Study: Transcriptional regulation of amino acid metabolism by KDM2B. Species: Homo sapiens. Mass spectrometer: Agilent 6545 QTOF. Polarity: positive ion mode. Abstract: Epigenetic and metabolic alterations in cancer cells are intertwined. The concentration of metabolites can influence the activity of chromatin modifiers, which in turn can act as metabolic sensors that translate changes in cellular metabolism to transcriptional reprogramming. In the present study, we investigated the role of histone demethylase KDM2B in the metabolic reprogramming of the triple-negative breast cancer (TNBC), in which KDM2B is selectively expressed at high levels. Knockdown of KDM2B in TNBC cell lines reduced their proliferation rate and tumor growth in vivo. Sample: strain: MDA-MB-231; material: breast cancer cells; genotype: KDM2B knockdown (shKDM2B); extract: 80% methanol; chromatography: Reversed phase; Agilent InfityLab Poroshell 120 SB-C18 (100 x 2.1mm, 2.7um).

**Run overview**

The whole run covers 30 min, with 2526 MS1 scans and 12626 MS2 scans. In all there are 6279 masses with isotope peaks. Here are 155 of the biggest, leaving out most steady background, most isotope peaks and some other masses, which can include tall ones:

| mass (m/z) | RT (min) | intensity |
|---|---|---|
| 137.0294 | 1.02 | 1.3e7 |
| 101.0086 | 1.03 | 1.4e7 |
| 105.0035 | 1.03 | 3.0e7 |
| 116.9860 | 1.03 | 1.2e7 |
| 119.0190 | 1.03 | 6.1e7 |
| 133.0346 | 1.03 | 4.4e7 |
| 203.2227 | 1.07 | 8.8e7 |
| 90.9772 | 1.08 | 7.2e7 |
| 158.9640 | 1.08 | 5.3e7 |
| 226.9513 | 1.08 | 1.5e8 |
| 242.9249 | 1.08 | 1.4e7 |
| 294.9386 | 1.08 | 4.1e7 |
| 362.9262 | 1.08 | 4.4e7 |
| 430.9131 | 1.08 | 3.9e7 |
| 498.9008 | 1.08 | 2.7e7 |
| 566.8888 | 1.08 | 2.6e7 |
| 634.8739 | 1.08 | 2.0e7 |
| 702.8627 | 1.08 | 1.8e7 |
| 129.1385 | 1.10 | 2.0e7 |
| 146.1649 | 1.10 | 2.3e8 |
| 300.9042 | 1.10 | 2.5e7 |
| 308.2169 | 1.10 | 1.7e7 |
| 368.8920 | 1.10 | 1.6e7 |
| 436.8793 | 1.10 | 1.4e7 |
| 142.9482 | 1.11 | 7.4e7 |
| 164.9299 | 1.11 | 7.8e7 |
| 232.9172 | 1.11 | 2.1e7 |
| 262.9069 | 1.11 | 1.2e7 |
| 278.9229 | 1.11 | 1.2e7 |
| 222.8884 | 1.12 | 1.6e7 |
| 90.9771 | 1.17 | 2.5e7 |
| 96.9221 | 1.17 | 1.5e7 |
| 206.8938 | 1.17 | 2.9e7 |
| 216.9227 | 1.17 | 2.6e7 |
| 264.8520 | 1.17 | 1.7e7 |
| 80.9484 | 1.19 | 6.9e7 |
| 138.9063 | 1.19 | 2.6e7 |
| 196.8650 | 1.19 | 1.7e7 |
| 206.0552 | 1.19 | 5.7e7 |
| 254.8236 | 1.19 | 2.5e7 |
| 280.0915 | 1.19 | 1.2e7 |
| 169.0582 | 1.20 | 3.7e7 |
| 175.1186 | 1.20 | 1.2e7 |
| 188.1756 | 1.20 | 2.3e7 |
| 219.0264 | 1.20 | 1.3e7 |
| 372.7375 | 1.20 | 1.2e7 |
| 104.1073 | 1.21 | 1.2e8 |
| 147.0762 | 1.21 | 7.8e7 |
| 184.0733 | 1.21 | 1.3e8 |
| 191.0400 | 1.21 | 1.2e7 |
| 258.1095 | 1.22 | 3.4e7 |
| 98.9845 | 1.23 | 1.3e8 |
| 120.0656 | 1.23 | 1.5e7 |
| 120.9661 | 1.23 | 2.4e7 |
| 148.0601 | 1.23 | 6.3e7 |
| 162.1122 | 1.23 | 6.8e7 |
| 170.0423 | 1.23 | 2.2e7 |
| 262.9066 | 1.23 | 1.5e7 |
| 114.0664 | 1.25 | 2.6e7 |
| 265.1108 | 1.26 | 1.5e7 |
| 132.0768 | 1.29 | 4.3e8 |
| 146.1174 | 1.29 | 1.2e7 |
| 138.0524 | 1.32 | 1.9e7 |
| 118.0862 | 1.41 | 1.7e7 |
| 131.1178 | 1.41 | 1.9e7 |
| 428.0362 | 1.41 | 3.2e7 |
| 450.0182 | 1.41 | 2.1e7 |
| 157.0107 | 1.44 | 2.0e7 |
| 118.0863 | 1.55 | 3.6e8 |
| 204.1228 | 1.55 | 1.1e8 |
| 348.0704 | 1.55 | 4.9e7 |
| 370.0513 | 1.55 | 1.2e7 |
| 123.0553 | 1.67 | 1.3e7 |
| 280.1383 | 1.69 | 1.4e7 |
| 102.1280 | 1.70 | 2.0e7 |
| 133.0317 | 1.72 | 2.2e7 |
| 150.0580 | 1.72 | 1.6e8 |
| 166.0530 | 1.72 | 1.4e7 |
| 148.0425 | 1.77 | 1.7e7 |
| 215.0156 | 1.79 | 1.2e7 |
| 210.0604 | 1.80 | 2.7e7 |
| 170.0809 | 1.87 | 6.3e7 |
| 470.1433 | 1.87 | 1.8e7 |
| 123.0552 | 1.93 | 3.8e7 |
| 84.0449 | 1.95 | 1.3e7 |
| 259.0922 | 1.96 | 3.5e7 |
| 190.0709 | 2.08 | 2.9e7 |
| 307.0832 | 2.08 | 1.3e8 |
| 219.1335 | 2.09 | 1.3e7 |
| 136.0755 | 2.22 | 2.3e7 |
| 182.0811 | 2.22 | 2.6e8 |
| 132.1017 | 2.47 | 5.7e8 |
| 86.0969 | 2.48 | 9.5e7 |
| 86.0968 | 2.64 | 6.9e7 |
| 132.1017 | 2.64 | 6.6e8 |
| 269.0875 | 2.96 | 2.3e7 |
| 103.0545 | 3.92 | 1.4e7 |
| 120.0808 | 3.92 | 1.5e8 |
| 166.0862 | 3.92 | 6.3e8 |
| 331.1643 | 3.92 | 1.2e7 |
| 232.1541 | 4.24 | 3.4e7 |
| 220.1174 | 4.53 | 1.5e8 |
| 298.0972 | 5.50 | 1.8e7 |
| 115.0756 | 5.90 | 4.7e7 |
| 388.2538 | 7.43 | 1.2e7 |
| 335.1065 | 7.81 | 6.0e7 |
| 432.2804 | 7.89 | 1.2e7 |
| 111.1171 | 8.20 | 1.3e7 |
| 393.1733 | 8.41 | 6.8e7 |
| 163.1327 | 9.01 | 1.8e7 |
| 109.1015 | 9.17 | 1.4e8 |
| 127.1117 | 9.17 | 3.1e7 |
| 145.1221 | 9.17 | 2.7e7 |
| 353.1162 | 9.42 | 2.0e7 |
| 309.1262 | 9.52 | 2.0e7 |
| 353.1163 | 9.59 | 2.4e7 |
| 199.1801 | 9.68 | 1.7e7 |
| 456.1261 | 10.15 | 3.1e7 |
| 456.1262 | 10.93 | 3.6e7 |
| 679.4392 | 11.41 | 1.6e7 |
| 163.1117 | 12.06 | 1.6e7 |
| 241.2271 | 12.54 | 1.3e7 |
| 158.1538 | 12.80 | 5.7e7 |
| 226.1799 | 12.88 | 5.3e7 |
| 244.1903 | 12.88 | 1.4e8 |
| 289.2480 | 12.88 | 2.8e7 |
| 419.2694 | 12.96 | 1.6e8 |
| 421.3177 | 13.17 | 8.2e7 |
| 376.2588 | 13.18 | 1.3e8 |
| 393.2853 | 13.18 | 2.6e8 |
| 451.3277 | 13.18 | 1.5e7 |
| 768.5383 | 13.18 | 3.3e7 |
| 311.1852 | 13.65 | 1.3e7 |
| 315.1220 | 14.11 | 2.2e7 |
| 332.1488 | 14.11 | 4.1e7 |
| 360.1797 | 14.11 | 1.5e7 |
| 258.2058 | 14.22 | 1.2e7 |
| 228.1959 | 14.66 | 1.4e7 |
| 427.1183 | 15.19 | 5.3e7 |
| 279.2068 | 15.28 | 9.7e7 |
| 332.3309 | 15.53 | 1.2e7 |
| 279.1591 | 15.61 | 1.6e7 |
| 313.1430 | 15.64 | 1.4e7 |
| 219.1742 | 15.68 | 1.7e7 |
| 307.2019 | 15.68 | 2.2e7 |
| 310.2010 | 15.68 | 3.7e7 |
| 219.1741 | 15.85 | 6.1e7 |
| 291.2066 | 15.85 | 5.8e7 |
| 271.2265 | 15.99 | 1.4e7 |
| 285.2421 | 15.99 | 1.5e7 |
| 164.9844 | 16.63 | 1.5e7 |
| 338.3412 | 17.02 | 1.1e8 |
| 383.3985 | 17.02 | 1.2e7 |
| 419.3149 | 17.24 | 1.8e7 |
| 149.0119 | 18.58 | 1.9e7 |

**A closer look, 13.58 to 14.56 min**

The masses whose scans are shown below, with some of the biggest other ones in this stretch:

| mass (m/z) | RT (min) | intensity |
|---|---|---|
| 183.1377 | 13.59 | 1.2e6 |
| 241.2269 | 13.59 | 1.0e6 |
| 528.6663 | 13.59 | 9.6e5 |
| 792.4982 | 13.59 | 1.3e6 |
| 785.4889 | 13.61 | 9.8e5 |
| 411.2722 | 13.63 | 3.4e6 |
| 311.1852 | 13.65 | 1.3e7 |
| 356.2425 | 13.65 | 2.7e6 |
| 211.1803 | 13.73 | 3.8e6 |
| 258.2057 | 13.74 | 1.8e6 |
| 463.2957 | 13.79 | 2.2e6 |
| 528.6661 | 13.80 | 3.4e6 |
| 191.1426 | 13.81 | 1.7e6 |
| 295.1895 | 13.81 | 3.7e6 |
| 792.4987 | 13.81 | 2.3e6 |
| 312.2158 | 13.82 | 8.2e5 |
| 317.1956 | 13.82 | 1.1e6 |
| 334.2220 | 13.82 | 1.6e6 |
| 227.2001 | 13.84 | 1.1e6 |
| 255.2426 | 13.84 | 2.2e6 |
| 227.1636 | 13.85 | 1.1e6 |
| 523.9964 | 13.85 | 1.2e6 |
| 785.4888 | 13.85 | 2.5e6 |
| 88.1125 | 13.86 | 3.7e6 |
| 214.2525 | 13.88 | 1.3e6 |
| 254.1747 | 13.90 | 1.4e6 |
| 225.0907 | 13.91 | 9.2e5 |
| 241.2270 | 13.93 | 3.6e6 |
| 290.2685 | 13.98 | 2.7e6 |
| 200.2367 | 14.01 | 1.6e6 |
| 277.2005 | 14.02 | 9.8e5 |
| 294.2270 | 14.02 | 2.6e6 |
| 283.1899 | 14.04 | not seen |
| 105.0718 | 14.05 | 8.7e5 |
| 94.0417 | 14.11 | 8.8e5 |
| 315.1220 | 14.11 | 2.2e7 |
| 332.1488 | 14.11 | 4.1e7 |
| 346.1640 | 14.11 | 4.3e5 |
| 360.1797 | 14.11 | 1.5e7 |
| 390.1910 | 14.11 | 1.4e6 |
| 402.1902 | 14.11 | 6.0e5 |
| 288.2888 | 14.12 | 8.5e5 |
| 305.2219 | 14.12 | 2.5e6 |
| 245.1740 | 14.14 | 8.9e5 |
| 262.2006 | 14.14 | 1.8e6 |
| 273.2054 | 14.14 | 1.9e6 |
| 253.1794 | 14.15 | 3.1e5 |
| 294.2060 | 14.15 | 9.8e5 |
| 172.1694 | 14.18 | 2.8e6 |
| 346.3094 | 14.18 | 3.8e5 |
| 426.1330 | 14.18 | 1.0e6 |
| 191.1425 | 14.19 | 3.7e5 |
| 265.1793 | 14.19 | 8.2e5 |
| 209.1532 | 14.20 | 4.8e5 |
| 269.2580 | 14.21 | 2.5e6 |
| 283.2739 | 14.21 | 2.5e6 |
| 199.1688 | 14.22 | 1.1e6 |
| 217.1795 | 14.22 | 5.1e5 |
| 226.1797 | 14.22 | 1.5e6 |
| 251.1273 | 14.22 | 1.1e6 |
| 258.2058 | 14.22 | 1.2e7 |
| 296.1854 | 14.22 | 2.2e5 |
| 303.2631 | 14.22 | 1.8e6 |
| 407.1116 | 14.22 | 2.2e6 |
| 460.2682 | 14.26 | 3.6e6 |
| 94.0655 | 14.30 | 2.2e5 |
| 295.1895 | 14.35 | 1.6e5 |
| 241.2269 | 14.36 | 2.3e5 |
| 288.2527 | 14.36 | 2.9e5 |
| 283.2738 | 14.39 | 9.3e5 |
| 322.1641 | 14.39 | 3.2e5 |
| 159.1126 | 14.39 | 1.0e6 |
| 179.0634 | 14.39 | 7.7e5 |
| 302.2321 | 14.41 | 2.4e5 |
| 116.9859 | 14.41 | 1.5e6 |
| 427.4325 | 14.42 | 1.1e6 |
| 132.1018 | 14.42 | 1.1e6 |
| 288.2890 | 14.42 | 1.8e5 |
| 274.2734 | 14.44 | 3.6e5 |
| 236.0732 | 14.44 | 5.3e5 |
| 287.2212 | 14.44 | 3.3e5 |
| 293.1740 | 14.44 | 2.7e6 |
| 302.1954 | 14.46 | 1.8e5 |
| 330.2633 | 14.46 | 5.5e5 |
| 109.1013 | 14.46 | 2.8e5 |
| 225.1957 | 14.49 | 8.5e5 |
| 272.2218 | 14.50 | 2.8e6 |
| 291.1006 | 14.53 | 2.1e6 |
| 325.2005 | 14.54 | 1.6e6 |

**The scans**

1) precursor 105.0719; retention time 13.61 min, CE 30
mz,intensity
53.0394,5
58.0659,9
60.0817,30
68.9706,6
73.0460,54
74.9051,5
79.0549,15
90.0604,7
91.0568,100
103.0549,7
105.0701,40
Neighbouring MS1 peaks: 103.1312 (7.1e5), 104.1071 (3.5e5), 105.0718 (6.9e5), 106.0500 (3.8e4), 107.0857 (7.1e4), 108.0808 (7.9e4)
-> Precursor loses CH4O to 73.0460. Low-mass fragments fit 103.0549 C8H7+, 79.0549 C6H7+. Formula: undetermined. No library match.

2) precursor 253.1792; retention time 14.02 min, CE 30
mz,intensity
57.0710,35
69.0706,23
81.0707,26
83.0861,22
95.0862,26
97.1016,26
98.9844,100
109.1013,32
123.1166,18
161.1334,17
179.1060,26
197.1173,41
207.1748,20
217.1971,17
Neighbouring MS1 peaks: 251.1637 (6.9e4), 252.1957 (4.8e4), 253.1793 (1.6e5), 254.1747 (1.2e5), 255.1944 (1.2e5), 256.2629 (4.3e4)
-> C15H25O3+; most likely C15H24O3 as [M+H]+. No structure assigned. This scan alone may not settle the call.
Peak formulas, by exact mass:
  57.0710 C4H9+
  69.0706 C5H9+
  81.0707 C6H9+
  83.0861 C6H11+
  95.0862 C7H11+
  97.1016 C7H13+
  109.1013 C8H13+
  123.1166 C9H15+
  161.1334 C12H17+ (C3H8O3 lost)
  197.1173 C11H17O3+ (C4H8 lost)
  207.1748 C14H23O+ (CH2O2 lost)

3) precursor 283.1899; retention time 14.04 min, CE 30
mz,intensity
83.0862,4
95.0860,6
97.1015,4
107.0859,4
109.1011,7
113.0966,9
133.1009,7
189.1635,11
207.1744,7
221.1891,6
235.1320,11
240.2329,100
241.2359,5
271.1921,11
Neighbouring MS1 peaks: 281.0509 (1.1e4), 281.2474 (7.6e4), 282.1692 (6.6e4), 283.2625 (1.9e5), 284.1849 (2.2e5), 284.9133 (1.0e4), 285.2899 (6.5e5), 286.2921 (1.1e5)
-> Low-mass fragments fit 113.0966 C7H13O+, 109.1011 C8H13+, 95.0860 C7H11+. Formula: undetermined. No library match.

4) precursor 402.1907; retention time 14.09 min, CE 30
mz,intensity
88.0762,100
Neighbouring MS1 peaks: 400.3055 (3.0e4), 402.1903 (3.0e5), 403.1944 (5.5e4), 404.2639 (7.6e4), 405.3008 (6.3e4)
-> Tentative composition C22H28NO6+.
Peak formulas, by exact mass:
  88.0762 C4H10NO+

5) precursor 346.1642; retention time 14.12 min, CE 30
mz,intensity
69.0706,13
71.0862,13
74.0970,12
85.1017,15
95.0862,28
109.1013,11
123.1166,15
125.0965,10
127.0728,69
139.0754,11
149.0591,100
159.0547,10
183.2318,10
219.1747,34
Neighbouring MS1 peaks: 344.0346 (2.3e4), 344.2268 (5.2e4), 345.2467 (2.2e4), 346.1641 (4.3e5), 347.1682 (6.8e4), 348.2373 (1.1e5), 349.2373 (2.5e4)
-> Low-mass fragments fit 125.0965 C8H13O+, 109.1013 C8H13+, 95.0862 C7H11+, 85.1017 C6H13+, 74.0970 C4H12N+, 71.0862 C5H11+, 69.0706 C5H9+. Formula: undetermined. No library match.

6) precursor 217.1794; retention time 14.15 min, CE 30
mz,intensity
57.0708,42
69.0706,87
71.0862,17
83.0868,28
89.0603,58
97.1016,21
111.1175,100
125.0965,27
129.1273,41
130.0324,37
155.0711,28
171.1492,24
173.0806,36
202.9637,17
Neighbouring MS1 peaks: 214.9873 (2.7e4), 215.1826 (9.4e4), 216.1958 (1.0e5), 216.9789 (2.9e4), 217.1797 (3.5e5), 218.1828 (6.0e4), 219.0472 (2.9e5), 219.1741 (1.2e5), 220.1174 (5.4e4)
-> C12H25O3+; most likely C12H24O3 as [M+H]+. No structure assigned.
Peak formulas, by exact mass:
  57.0708 C4H9+
  69.0706 C5H9+
  71.0862 C5H11+
  83.0868 C6H11+
  97.1016 C7H13+
  111.1175 C8H15+
  129.1273 C8H17O+ (C4H8O2 lost)

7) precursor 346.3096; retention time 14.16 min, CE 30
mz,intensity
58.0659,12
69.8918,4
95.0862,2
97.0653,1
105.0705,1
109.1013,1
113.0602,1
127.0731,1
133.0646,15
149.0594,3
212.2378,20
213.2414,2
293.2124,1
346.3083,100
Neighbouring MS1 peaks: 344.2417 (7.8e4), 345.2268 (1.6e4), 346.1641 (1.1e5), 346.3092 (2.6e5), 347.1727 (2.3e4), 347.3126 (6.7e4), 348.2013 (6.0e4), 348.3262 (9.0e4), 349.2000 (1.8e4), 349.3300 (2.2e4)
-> Low-mass fragments fit 113.0602 C6H9O2+, 109.1013 C8H13+, 105.0705 C8H9+, 97.0653 C6H9O+, 95.0862 C7H11+, 58.0659 C3H8N+. Formula: undetermined. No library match.

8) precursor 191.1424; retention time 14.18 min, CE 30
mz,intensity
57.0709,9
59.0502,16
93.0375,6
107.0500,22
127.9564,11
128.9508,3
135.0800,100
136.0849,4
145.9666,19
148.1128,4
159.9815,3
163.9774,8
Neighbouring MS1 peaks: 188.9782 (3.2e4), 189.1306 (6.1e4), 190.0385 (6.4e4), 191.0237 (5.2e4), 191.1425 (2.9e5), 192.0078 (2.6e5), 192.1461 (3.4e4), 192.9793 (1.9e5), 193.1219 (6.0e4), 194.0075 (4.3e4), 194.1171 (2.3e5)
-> Ion formula C13H19O+; adduct and structure open. This ion alone may not settle the call.
Peak formulas, by exact mass:
  57.0709 C4H9+
  59.0502 C3H7O+
  107.0500 C7H7O+ (C6H12 lost)
  135.0800 C9H11O+ (C4H8 lost)

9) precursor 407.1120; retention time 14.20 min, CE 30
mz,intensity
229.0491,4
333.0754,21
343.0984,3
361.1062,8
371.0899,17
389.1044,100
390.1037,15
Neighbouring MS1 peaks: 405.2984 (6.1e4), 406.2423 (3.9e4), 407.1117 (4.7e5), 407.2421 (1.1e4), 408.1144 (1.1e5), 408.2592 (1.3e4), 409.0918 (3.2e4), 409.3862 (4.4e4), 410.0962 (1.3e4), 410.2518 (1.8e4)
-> C23H19O7+; most likely C23H18O7 as [M+H]+. No structure assigned. Class: Benzene and substituted derivatives.
Peak formulas, by exact mass:
  389.1044 C23H17O6+ (H2O lost)
Ranked candidates for C23H18O7 [M+H]+:
  O=C(O)CCC(=O)c1ccc(Oc2ccc(Oc3ccc(C(=O)O)cc3)cc2)cc1 (in silico) 19%
  none of these 81%

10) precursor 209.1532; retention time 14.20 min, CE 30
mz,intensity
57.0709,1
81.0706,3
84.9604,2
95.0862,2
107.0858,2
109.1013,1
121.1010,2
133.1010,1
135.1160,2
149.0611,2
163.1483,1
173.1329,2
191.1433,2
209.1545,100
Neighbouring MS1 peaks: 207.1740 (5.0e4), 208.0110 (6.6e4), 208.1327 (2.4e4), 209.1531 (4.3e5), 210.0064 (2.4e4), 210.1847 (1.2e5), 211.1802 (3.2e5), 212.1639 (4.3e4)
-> C13H21O2+; most likely C13H20O2 as [M+H]+. No structure assigned.
Peak formulas, by exact mass:
  57.0709 C4H9+
  81.0706 C6H9+
  95.0862 C7H11+
  107.0858 C8H11+
  109.1013 C8H13+
  121.1010 C9H13+ (C4H8O2 lost)
  133.1010 C10H13+ (C3H8O2 lost)
  163.1483 C12H19+ (CH2O2 lost)
  173.1329 C13H17+ (2 H2O lost)
  191.1433 C13H19O+ (H2O lost)
  209.1545 C13H21O2+ precursor

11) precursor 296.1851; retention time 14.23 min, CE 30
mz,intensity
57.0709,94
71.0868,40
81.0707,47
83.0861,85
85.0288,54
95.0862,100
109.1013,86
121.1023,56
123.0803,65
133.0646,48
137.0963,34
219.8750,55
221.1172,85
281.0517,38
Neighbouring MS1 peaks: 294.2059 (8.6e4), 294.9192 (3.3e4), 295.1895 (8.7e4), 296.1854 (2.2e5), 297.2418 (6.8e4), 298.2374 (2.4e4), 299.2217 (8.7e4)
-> Ion formula C16H26NO4+; adduct and structure open.
Peak formulas, by exact mass:
  57.0709 C4H9+
  71.0868 C5H11+
  81.0707 C6H9+
  83.0861 C6H11+
  85.0288 C4H5O2+
  95.0862 C7H11+
  109.1013 C8H13+
  121.1023 C9H13+
  123.0803 C8H11O+
  133.0646 C9H9O+
  137.0963 C9H13O+
  221.1172 C13H17O3+ (C3H9NO lost)

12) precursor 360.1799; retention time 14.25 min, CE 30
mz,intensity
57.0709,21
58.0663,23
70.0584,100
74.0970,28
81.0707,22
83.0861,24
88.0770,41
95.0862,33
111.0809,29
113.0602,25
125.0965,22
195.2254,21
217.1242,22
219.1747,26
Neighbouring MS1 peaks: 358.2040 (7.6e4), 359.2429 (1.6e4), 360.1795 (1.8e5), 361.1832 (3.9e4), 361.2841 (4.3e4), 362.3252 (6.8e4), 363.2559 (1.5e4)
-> Tentative composition C20H26NO5+. This scan alone may not settle the call.
Peak formulas, by exact mass:
  57.0709 C4H9+
  58.0663 C3H8N+
  74.0970 C4H12N+
  81.0707 C6H9+
  83.0861 C6H11+
  88.0770 C4H10NO+
  95.0862 C7H11+
  111.0809 C7H11O+
  113.0602 C6H9O2+
  125.0965 C8H13O+
  219.1747 C15H23O+

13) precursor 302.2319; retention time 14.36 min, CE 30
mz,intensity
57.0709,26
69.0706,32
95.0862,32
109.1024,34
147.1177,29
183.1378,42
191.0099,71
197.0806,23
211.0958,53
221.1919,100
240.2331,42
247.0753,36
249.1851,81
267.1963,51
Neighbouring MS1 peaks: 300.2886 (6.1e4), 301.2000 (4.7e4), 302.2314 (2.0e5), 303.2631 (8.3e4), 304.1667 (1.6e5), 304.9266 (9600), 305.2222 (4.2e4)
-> Ion formula C16H32NO4+; adduct and structure open.
Peak formulas, by exact mass:
  57.0709 C4H9+
  69.0706 C5H9+
  95.0862 C7H11+
  109.1024 C8H13+
  147.1177 C11H15+
  183.1378 C11H19O2+
  221.1919 C15H25O+
  240.2331 C15H30NO+ (CH2O3 lost)
  249.1851 C16H25O2+ (2 H2O + NH3 lost)
  267.1963 C16H27O3+ (H2O + NH3 lost)

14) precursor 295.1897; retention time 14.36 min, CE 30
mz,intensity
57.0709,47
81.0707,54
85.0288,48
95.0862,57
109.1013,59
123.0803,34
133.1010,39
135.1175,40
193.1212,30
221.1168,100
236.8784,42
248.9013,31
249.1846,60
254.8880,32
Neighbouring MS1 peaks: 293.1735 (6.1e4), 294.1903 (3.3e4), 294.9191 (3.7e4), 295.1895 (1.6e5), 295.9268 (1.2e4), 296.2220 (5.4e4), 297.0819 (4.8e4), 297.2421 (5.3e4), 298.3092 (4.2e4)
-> Ion formula C17H27O4+; adduct and structure open.
Peak formulas, by exact mass:
  57.0709 C4H9+
  81.0707 C6H9+
  85.0288 C4H5O2+
  95.0862 C7H11+
  109.1013 C8H13+
  123.0803 C8H11O+
  133.1010 C10H13+
  135.1175 C10H15+

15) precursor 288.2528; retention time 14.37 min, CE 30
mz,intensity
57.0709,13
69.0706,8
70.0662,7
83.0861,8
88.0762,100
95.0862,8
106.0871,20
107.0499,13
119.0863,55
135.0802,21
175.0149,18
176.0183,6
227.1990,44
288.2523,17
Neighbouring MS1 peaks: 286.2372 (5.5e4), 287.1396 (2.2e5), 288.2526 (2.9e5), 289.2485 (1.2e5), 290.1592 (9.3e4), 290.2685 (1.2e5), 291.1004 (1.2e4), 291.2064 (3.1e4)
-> Ion formula C16H34NO3+; adduct and structure open.
Peak formulas, by exact mass:
  57.0709 C4H9+
  69.0706 C5H9+
  83.0861 C6H11+
  95.0862 C7H11+
  107.0499 C7H7O+
  119.0863 C9H11+
  135.0802 C9H11O+
  288.2523 C16H34NO3+ precursor

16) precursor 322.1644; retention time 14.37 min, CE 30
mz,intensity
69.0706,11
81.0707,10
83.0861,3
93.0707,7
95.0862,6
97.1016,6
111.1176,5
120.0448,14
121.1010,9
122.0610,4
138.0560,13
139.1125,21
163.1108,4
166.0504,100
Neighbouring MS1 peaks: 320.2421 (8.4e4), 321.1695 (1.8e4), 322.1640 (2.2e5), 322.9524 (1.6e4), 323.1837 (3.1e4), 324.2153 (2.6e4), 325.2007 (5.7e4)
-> Ion formula C17H24NO5+; adduct and structure open.
Peak formulas, by exact mass:
  69.0706 C5H9+
  81.0707 C6H9+
  93.0707 C7H9+
  95.0862 C7H11+
  97.1016 C7H13+
  111.1176 C8H15+
  120.0448 C7H6NO+
  121.1010 C9H13+
  122.0610 C7H8NO+
  138.0560 C7H8NO2+
  139.1125 C9H15O+
  166.0504 C8H8NO3+

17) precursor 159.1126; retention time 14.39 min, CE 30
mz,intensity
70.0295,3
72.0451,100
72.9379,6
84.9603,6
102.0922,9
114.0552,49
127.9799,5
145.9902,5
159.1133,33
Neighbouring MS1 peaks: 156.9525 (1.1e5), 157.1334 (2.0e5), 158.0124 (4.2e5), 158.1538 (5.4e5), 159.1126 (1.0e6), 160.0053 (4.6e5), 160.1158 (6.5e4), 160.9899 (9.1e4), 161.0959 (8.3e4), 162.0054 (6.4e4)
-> [M+H]+ of C7H14N2O2; best candidate, uncertain: N,N-dimethylmorpholine-4-carboxamide, CN(C)C(=O)N1CCOCC1.
Peak formulas, by exact mass:
  72.0451 C3H6NO+ (C4H9NO lost)
  102.0922 C5H12NO+ (C2H3NO lost)
  114.0552 C5H8NO2+ (C2H7N lost)
  159.1133 C7H15N2O2+ precursor
Ranked candidates for C7H14N2O2 [M+H]+:
  N,N-dimethylmorpholine-4-carboxamide, CN(C)C(=O)N1CCOCC1 55%
  none of these 45%

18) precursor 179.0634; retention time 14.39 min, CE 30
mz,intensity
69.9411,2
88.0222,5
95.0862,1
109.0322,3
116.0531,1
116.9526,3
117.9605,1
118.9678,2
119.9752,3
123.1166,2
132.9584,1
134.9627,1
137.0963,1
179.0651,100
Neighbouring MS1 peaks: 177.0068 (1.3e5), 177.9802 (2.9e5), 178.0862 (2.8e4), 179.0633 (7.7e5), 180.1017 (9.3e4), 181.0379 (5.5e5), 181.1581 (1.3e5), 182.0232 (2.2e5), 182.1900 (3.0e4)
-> Formula: undetermined. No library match.

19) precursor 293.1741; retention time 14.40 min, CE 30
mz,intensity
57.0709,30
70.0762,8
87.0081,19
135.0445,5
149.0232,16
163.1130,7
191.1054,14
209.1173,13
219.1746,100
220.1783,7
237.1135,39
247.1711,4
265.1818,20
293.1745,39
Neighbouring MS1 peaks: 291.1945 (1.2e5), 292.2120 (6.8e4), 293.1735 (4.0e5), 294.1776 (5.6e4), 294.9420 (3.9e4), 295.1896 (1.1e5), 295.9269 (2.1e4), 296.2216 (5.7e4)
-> C17H25O4+; most likely C17H24O4 as [M+H]+. No structure assigned.
Peak formulas, by exact mass:
  57.0709 C4H9+
  87.0081 C3H3O3+
  135.0445 C8H7O2+
  149.0232 C8H5O3+
  163.1130 C11H15O+
  209.1173 C12H17O3+ (C5H8O lost)
  219.1746 C15H23O+ (C2H2O3 lost)
  237.1135 C13H17O4+ (C4H8 lost)
  265.1818 C16H25O3+ (CO lost)
  293.1745 C17H25O4+ precursor
Ranked candidates for C17H24O4 [M+H]+:
  3-(3,5-ditert-butyl-4-hydroxyphenyl)-2-oxopropanoic acid, CC(C)(C)c1cc(CC(=O)C(=O)O)cc(C(C)(C)C)c1O 48%
  none of these 52%

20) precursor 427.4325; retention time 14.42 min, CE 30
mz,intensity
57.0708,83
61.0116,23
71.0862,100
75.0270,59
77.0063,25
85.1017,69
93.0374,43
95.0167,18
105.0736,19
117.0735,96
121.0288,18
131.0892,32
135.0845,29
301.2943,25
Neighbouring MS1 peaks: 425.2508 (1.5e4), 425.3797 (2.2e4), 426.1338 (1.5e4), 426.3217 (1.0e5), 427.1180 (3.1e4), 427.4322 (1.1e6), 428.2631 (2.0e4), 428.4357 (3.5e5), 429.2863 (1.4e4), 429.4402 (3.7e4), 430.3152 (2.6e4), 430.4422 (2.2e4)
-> Low-mass fragments fit 85.1017 C6H13+, 71.0862 C5H11+. Formula: undetermined. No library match.

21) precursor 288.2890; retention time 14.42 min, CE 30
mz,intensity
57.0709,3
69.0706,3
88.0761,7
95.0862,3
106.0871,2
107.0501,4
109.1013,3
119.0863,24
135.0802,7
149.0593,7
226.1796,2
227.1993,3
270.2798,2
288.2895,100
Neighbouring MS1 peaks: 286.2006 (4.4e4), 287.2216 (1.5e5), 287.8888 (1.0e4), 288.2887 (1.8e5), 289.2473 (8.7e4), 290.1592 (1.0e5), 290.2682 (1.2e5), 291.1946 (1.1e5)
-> Ion formula C17H38NO2+; adduct and structure open.

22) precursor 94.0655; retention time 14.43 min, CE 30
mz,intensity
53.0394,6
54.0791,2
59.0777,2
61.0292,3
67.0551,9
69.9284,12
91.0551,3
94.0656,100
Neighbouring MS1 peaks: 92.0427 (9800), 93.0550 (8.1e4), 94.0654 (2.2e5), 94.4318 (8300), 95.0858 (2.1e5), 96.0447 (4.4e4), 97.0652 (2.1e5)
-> Precursor loses HCN to 67.0551. Formula: undetermined. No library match.

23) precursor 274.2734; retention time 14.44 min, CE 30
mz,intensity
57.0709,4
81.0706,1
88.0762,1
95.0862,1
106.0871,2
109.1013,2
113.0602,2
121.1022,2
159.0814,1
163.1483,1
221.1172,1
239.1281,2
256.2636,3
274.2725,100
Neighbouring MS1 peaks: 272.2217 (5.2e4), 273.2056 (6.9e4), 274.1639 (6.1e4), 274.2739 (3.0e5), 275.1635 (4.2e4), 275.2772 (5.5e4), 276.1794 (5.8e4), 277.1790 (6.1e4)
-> Precursor loses H2O to 256.2636. Low-mass fragments fit 106.0871 C4H12NO2+, 88.0762 C4H10NO+. Formula: undetermined. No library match.

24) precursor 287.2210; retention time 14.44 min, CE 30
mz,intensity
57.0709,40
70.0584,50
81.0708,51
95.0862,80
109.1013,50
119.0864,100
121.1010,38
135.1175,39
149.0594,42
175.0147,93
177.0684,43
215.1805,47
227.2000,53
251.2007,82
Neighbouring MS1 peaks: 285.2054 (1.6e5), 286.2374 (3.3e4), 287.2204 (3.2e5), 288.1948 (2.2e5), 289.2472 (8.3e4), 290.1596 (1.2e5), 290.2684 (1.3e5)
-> C16H31O4+; most likely C16H30O4 as [M+H]+. No structure assigned.
Peak formulas, by exact mass:
  57.0709 C4H9+
  81.0708 C6H9+
  95.0862 C7H11+
  109.1013 C8H13+
  119.0864 C9H11+
  121.1010 C9H13+
  135.1175 C10H15+
  215.1805 C16H23+
  251.2007 C16H27O2+ (2 H2O lost)

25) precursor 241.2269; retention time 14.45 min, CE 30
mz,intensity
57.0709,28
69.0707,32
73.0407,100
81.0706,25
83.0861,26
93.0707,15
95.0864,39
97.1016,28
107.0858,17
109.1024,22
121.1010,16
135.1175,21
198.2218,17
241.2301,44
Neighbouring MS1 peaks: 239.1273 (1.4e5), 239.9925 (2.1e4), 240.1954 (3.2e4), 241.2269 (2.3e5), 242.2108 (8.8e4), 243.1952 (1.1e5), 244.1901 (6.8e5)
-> Tentative composition C14H29N2O+.
Peak formulas, by exact mass:
  57.0709 C4H9+
  69.0707 C5H9+
  73.0407 C2H5N2O+
  81.0706 C6H9+
  83.0861 C6H11+
  93.0707 C7H9+
  95.0864 C7H11+
  97.1016 C7H13+
  107.0858 C8H11+
  109.1024 C8H13+
  121.1010 C9H13+
  198.2218 C13H28N+ (HNCO lost)
  241.2301 C14H29N2O+ precursor

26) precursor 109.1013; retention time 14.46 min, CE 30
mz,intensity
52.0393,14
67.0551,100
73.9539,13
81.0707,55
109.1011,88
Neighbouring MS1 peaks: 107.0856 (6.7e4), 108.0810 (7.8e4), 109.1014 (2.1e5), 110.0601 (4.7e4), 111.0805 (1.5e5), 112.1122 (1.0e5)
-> Tentative composition C8H13+.
Peak formulas, by exact mass:
  67.0551 C5H7+ (C3H6 lost)
  81.0707 C6H9+ (C2H4 lost)
  109.1011 C8H13+ precursor

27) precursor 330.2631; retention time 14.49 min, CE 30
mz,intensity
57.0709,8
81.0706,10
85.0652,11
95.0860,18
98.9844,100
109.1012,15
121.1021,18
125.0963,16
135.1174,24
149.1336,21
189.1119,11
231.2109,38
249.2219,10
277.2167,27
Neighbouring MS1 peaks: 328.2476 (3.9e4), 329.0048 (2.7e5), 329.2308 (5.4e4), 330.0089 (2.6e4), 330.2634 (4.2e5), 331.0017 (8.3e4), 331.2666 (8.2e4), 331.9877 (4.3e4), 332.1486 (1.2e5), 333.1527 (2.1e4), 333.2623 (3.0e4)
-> C18H36NO4+; most likely C18H32O4 as [M+NH4]+. No structure assigned.
Peak formulas, by exact mass:
  57.0709 C4H9+
  81.0706 C6H9+
  85.0652 C5H9O+
  95.0860 C7H11+
  109.1012 C8H13+
  121.1021 C9H13+
  125.0963 C8H13O+
  135.1174 C10H15+
  149.1336 C11H17+
  189.1119 C9H17O4+
  231.2109 C17H27+
  249.2219 C17H29O+
  277.2167 C18H29O2+ (2 H2O + NH3 lost)

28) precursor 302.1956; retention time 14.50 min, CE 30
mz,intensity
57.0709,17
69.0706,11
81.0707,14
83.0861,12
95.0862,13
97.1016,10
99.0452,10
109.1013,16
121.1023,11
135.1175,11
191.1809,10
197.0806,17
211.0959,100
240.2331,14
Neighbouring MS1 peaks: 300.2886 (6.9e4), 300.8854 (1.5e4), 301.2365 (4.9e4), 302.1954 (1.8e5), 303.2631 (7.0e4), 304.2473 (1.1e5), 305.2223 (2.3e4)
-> C15H28NO5+; most likely C15H24O5 as [M+NH4]+. No structure assigned. Much of the strong signal is not assigned to this ion.

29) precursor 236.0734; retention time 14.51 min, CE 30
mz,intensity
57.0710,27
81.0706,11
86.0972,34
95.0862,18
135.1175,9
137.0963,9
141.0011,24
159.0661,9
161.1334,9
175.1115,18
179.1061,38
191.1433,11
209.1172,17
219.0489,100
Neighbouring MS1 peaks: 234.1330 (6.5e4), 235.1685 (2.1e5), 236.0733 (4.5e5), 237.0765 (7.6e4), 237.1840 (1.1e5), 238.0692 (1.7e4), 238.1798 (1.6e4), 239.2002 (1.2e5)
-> [M+NH4]+ of C12H10O2S; best candidate, uncertain: Diphenylsulfone, O=S(=O)(c1ccccc1)c1ccccc1.
Peak formulas, by exact mass:
  57.0710 C4H9+
  81.0706 C6H9+
  95.0862 C7H11+
  137.0963 C9H13O+ (C3HNOS lost)
  141.0011 C6H5O2S+ (C6H9N lost)
  219.0489 C12H11O2S+ (NH3 lost)
Ranked candidates for C12H10O2S [M+NH4]+:
  Diphenylsulfone, O=S(=O)(c1ccccc1)c1ccccc1 52%
  none of these 48%

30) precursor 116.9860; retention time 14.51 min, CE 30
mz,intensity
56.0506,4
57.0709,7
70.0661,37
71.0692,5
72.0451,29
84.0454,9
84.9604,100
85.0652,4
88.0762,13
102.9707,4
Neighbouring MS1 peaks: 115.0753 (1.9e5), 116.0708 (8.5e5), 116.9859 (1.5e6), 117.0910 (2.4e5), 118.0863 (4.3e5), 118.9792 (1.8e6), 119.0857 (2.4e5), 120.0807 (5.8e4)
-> Precursor loses CH4O to 84.9604. Formula: undetermined. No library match.

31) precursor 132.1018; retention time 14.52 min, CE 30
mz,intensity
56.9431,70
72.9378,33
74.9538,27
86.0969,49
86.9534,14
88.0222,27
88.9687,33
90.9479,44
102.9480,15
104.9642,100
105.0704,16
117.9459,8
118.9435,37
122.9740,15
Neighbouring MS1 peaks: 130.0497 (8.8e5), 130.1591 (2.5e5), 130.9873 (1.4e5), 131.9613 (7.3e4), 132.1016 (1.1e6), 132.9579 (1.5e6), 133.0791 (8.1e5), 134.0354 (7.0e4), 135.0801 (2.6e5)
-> Ion formula C6H14NO2+; adduct and structure open. Much of the strong signal is not assigned to this ion.

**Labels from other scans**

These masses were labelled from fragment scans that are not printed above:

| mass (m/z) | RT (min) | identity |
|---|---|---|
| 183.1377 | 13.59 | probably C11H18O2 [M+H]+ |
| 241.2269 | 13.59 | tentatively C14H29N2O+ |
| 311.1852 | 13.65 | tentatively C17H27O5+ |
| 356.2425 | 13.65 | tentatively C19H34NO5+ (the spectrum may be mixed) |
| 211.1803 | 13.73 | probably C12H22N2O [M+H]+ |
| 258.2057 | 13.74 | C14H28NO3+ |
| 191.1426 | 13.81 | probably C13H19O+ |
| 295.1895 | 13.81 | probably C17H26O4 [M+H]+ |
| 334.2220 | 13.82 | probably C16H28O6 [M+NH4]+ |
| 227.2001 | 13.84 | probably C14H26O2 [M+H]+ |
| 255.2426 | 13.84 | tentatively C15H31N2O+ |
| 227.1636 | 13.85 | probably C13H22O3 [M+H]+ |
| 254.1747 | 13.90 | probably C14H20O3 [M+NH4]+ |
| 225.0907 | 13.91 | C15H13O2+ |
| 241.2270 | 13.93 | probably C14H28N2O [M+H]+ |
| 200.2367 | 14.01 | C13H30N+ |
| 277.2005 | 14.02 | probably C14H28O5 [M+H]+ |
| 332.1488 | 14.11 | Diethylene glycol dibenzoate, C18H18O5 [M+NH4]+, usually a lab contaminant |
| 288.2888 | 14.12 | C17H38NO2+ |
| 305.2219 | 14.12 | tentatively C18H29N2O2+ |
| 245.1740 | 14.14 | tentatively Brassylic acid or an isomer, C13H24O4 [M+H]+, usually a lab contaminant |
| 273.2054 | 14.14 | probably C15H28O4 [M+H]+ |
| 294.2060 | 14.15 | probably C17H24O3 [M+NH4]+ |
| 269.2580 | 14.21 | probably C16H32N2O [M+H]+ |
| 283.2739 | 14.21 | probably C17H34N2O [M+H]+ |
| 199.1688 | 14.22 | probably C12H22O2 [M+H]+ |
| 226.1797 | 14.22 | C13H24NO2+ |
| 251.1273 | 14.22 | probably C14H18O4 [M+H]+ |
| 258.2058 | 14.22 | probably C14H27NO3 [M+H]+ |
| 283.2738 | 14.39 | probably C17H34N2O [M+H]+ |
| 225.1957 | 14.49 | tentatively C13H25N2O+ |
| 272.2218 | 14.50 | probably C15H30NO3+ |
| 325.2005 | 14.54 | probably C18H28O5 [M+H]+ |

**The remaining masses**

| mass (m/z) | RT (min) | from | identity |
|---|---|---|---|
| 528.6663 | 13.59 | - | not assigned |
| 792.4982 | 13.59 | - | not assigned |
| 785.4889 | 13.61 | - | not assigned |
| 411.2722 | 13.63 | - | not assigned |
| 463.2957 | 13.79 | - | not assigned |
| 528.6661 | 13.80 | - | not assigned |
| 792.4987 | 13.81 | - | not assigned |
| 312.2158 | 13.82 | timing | probably [M+NH4]+ of the molecule that gives 295.1895 (C17H26O4) |
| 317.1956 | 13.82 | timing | probably [M+H]+ of the molecule that gives 334.2220 (C16H28O6) |
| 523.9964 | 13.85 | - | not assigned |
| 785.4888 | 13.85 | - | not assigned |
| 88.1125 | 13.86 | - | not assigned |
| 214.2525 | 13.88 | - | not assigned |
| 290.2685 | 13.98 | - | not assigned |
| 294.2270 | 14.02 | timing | probably [M+NH4]+ of the molecule that gives 277.2005 (C14H28O5) |
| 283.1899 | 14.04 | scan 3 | not assigned |
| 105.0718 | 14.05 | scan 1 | not assigned |
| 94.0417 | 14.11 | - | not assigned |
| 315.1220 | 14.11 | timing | probably [M+H]+ of the molecule that gives 332.1488 (Diethylene glycol dibenzoate), usually a lab contaminant |
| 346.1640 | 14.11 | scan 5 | not assigned |
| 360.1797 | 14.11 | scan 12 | tentatively C20H26NO5+ |
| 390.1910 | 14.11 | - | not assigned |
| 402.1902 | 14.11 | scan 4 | tentatively C22H28NO6+ |
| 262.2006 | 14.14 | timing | probably [M+NH4]+ of the molecule that gives 245.1740 (tentatively Brassylic acid or an isomer), usually a lab contaminant |
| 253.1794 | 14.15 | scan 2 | probably C15H24O3 [M+H]+ |
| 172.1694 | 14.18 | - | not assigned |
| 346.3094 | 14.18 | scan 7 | not assigned |
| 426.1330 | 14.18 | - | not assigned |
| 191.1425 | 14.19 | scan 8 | probably C13H19O+ |
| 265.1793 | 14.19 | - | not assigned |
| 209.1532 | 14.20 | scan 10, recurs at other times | probably C13H20O2 [M+H]+ (perhaps background, or a peak's tail) |
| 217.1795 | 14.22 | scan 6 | probably C12H24O3 [M+H]+ |
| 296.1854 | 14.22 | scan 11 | C16H26NO4+ |
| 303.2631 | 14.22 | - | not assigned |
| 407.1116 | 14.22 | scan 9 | probably C23H18O7 [M+H]+ |
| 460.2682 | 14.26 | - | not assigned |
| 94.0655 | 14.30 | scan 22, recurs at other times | not assigned (perhaps background, or a peak's tail) |
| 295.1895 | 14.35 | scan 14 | C17H27O4+ |
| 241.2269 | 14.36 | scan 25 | tentatively C14H29N2O+ |
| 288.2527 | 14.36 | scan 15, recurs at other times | C16H34NO3+ (perhaps background, or a peak's tail) |
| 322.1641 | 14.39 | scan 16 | C17H24NO5+ |
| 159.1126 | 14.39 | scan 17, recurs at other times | tentatively N,N-dimethylmorpholine-4-carboxamide, C7H14N2O2 [M+H]+ (perhaps background, or a peak's tail) |
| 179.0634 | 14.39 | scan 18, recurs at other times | not assigned (perhaps background, or a peak's tail) |
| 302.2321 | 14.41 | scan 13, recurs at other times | C16H32NO4+ (perhaps background, or a peak's tail) |
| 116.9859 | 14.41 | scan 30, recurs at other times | not assigned (perhaps background, or a peak's tail) |
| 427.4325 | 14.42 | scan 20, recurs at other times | not assigned (perhaps background, or a peak's tail) |
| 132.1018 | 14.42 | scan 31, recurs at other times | probably C6H14NO2+ (the spectrum may be mixed) (perhaps background, or a peak's tail) |
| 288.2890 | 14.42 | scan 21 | probably C17H38NO2+ |
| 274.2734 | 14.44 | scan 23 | not assigned |
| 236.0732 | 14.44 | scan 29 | tentatively Diphenylsulfone, C12H10O2S [M+NH4]+, usually a lab contaminant |
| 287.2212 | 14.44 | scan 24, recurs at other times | probably C16H30O4 [M+H]+ (perhaps background, or a peak's tail) |
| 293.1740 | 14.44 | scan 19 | probably C17H24O4 [M+H]+ |
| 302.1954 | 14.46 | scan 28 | probably C15H24O5 [M+NH4]+ (the spectrum may be mixed) |
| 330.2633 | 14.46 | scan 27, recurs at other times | probably C18H32O4 [M+NH4]+ (perhaps background, or a peak's tail) |
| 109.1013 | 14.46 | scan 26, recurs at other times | tentatively C8H13+ (perhaps background, or a peak's tail) |
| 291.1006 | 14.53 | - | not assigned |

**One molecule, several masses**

- At 13.81 min, 2 masses probably come from one molecule, C17H26O4: 295.1895 [M+H]+ and 312.2158 [M+NH4]+.
- At 13.82 min, 2 masses probably come from one molecule, C16H28O6: 334.2220 [M+NH4]+ and 317.1956 [M+H]+.
- At 14.02 min, 2 masses probably come from one molecule, C14H28O5: 277.2005 [M+H]+ and 294.2270 [M+NH4]+.
- At 14.11 min, 2 masses probably come from one molecule, Diethylene glycol dibenzoate (C18H18O5), usually a lab contaminant: 332.1488 [M+NH4]+ and 315.1220 [M+H]+.
- At 14.14 min, 2 masses probably come from one molecule, tentatively Brassylic acid or an isomer (C13H24O4), usually a lab contaminant: 245.1740 [M+H]+ and 262.2006 [M+NH4]+.